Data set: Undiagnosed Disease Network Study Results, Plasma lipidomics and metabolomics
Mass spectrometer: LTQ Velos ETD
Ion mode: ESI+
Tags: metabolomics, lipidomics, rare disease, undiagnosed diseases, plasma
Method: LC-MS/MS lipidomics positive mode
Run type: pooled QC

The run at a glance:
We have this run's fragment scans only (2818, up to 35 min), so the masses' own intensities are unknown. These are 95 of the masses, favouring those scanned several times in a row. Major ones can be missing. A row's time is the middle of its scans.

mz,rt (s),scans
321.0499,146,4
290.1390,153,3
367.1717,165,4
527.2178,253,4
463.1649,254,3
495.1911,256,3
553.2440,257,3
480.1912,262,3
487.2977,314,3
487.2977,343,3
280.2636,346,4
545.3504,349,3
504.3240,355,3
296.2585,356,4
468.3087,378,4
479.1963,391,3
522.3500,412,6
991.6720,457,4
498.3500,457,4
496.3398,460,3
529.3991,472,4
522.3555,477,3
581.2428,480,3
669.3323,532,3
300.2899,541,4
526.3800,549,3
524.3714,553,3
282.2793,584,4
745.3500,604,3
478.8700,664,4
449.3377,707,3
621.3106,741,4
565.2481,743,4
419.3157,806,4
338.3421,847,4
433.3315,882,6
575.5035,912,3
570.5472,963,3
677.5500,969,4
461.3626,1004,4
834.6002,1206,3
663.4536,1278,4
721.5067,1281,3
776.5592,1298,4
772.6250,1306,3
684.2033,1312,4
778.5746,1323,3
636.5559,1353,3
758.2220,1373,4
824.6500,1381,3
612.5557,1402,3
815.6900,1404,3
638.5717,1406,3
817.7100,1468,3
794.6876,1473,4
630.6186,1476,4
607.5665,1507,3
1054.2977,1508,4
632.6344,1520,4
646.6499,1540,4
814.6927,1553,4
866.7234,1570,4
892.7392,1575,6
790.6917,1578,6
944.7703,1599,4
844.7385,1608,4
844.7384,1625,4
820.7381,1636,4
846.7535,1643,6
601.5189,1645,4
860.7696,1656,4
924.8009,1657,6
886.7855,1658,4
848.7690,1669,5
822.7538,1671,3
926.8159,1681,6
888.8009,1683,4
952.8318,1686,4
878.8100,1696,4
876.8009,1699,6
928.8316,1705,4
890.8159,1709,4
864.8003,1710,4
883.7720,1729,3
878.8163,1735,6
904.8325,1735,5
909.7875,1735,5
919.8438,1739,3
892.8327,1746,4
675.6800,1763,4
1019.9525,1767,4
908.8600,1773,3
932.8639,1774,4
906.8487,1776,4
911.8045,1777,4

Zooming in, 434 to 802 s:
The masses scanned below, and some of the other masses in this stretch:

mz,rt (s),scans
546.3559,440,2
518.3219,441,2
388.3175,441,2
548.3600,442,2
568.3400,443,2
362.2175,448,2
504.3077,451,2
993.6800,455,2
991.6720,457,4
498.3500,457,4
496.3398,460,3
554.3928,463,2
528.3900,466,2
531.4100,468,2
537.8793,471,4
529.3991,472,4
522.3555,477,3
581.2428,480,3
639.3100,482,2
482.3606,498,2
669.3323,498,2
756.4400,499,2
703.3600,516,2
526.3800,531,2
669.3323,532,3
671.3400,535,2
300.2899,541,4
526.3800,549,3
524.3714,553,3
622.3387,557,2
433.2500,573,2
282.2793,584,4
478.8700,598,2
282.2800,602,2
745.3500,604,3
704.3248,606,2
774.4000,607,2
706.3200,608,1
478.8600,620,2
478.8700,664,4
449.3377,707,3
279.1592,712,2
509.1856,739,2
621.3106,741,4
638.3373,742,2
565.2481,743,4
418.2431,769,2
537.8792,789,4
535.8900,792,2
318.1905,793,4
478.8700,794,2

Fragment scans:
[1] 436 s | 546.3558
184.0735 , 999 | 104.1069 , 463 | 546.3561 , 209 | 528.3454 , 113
[M+H]+ of LPC 20:3, C28H52NO7P (rule-based lipid annotation).
Annotated peaks:
m/z 546.3561 precursor
m/z 528.3454 C28H51NO6P+ loss of H2O
m/z 184.0735 C5H15NO4P+
m/z 104.1069 C5H14NO+

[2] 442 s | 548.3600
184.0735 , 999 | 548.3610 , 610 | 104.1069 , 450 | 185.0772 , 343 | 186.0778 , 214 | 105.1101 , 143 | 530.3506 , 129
Neutral losses: H2O to 530.3506. By mass alone: 104.1069 C5H14NO+. Commonly read as 104.1069 (choline), though other structures fit.

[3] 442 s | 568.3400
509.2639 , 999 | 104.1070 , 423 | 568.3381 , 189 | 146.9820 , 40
Elutes with scan 1, and the two masses fit one molecule, C28H52NO7P, as [M+H]+ there and [M+Na]+ here. The ion is then C28H52NNaO7P+.
Annotated peaks:
m/z 568.3381 precursor
m/z 509.2639 C25H43NaO7P+ loss of C3H9N
m/z 146.9820 C2H5NaO4P+
m/z 104.1070 C5H14NO+

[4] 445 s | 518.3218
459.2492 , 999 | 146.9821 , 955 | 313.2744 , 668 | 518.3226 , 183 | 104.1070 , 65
A weak lead: LPC 16:0, C24H50NO7P, [M+Na]+. (p = 0.64).
Annotated peaks:
m/z 518.3226 precursor
m/z 459.2492 C21H41NaO7P+ loss of C3H9N
m/z 313.2744 C19H37O3+
m/z 146.9821 C2H5NaO4P+
m/z 104.1070 C5H14NO+

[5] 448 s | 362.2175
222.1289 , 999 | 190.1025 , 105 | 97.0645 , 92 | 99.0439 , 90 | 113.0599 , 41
Ion formula C17H32NO7+; adduct and structure open. A better scan would help confirm this. Much of the strong signal is not assigned to this ion.

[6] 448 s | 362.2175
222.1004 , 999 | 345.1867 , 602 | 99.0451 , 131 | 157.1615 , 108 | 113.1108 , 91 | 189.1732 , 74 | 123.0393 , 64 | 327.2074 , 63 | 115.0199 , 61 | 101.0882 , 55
Ion formula C17H32NO7+; adduct and structure open. A better scan would help confirm this.

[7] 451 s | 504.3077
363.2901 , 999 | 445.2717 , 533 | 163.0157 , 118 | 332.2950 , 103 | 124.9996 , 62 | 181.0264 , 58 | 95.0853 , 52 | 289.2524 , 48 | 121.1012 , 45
lysophosphatidylethanolamine; LPE 20:3; C25H46NO7P; [M+H]+. The chain is known only by its carbons and double bonds.
Annotated peaks:
m/z 445.2717 C23H42O6P+ loss of C2H5NO
m/z 363.2901 C23H39O3+
m/z 332.2950 C22H38NO+
m/z 289.2524 C20H33O+
m/z 181.0264 C5H10O5P+
m/z 163.0157 C5H8O4P+
m/z 121.1012 C9H13+
m/z 95.0853 C7H11+

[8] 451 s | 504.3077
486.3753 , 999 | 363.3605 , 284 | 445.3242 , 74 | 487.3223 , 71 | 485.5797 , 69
Ion formula C25H47NO7P+; adduct and structure open. A better scan would help confirm this.

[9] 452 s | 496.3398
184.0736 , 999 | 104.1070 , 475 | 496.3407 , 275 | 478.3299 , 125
[M+H]+ of LPC 16:0, C24H50NO7P (rule-based lipid annotation).
Annotated peaks:
m/z 496.3407 precursor
m/z 478.3299 C24H49NO6P+ loss of H2O
m/z 184.0736 C5H15NO4P+
m/z 104.1070 C5H14NO+

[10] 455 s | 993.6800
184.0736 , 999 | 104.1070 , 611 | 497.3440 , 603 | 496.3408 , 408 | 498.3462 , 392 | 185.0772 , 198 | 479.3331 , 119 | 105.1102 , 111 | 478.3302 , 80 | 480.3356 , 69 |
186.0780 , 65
Best ion formula, uncertain: C48H101N2O14P2+. The selected precursor is its M+2 isotope peak. (p = 0.83)

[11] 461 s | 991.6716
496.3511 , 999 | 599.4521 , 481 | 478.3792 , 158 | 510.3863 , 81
Appears at about the same time as scan 9, and together they fit one molecule, C24H50NO7P, as [M+H]+ there and [2M+H]+ here. So this ion is probably C48H101N2O14P2+.
Annotated peaks:
m/z 599.4521 C34H63O8+

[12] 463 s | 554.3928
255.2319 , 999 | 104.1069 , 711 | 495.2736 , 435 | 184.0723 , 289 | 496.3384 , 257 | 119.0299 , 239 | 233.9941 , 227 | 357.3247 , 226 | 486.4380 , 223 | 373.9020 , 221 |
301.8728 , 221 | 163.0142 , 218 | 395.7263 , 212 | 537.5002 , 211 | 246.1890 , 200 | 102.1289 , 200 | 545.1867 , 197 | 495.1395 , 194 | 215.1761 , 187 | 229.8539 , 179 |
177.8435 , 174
Best ion formula, uncertain: C26H57N3O7P+. A better scan would help confirm this.

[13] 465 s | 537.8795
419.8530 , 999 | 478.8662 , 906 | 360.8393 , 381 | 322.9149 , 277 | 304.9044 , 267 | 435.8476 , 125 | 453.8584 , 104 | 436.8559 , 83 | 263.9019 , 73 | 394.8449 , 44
Likely inorganic or metal-containing ion. (p = 0.80)

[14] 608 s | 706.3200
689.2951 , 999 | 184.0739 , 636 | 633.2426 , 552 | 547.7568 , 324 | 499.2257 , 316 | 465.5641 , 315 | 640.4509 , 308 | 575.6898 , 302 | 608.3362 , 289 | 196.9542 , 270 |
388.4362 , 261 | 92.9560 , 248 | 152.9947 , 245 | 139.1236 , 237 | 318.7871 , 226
Neutral losses: NH3 to 689.2951. By mass alone: 139.1236 C8H15N2+.

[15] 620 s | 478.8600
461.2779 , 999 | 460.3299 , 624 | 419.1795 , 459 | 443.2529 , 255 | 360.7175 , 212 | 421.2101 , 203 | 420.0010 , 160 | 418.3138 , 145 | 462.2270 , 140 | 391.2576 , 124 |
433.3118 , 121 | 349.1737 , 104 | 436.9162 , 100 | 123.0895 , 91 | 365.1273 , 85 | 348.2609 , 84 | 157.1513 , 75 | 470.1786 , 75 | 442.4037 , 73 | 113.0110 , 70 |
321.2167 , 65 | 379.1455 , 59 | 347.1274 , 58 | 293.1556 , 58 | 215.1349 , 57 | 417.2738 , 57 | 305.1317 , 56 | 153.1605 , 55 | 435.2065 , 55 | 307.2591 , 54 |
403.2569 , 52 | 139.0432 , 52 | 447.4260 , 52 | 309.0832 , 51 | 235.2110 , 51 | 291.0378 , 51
Likely inorganic or metal-containing ion. A better scan would help confirm this. (p = 0.78)

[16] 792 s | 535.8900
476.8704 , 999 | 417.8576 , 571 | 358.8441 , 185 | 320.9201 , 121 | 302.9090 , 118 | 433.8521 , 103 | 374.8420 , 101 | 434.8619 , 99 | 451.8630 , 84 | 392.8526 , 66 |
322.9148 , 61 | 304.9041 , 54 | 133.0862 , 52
Likely inorganic or metal-containing ion. (p = 0.80)

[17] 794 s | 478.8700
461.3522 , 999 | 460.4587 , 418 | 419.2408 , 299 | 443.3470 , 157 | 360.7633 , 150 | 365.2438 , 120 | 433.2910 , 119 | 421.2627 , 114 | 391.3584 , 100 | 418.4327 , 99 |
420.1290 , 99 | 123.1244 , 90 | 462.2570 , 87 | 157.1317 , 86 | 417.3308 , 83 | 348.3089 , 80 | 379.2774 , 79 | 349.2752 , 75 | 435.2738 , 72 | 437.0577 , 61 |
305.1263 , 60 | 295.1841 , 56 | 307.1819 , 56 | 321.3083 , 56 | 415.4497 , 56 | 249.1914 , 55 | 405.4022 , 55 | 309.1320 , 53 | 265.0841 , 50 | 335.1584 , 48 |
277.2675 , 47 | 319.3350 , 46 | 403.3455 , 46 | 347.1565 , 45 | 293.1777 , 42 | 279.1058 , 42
Likely inorganic or metal-containing ion. A better scan would help confirm this. (p = 0.78)

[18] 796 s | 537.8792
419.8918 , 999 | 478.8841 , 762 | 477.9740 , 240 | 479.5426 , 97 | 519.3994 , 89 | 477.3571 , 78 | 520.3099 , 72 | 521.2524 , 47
Likely inorganic or metal-containing ion. A better scan would help confirm this. (p = 0.78)

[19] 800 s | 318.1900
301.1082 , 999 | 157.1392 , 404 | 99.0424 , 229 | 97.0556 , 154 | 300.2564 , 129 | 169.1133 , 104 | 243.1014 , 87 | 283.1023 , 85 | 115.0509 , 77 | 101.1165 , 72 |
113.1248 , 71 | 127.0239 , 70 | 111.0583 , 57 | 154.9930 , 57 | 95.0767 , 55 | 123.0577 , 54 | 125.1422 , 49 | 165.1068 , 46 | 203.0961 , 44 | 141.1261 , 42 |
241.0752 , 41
Ion formula C15H28NO6+; adduct and structure open. A better scan would help confirm this. Much of the strong signal is not assigned to this ion.

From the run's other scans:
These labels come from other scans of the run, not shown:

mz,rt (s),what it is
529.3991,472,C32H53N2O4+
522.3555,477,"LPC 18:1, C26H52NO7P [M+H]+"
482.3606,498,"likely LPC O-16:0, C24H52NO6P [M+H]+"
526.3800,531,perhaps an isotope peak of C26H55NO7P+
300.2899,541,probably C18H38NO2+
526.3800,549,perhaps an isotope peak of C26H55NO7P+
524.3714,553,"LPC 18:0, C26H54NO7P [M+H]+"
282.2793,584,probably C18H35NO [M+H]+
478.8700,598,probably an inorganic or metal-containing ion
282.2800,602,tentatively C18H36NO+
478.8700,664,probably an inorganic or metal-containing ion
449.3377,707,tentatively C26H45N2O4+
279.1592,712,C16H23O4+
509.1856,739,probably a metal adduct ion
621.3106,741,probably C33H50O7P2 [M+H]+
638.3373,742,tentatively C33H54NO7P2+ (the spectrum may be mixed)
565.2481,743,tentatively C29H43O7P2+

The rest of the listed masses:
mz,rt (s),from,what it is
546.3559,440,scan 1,"LPC 20:3, C28H52NO7P [M+H]+"
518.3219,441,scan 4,"tentatively LPC 16:0, C24H50NO7P [M+Na]+"
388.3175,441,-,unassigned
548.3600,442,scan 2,unassigned
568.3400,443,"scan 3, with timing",probably [M+Na]+ of the molecule that gives 546.3559 (LPC 20:3)
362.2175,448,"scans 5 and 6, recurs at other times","probably C17H32NO7+ (the spectrum may be mixed) (perhaps background, or a peak's tail)"
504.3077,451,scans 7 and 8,"LPE 20:3, C25H46NO7P [M+H]+"
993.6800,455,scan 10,perhaps an isotope peak of C48H101N2O14P2+
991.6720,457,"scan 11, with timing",probably [2M+H]+ of the molecule that gives 496.3398 (LPC 16:0)
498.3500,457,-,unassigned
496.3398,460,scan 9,"LPC 16:0, C24H50NO7P [M+H]+"
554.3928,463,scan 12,tentatively C26H57N3O7P+
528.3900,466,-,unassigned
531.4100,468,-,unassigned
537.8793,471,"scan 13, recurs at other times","probably an inorganic or metal-containing ion (perhaps background, or a peak's tail)"
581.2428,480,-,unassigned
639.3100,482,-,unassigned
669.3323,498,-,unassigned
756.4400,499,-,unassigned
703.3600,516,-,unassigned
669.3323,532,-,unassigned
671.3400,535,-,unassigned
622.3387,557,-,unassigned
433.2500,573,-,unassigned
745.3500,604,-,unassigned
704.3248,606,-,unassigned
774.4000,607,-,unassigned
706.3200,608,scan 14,unassigned
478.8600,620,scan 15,probably an inorganic or metal-containing ion
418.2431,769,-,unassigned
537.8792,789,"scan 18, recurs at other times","probably an inorganic or metal-containing ion (perhaps background, or a peak's tail)"
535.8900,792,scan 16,probably an inorganic or metal-containing ion
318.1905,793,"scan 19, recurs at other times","probably C15H28NO6+ (the spectrum may be mixed) (perhaps background, or a peak's tail)"
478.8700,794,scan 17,probably an inorganic or metal-containing ion

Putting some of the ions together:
- At 440 s, 2 masses probably come from one molecule, LPC 20:3 (C28H52NO7P): 546.3559 [M+H]+ and 568.3400 [M+Na]+.
- At 460 s, 2 masses probably come from one molecule, LPC 16:0 (C24H50NO7P): 496.3398 [M+H]+ and 991.6720 [2M+H]+.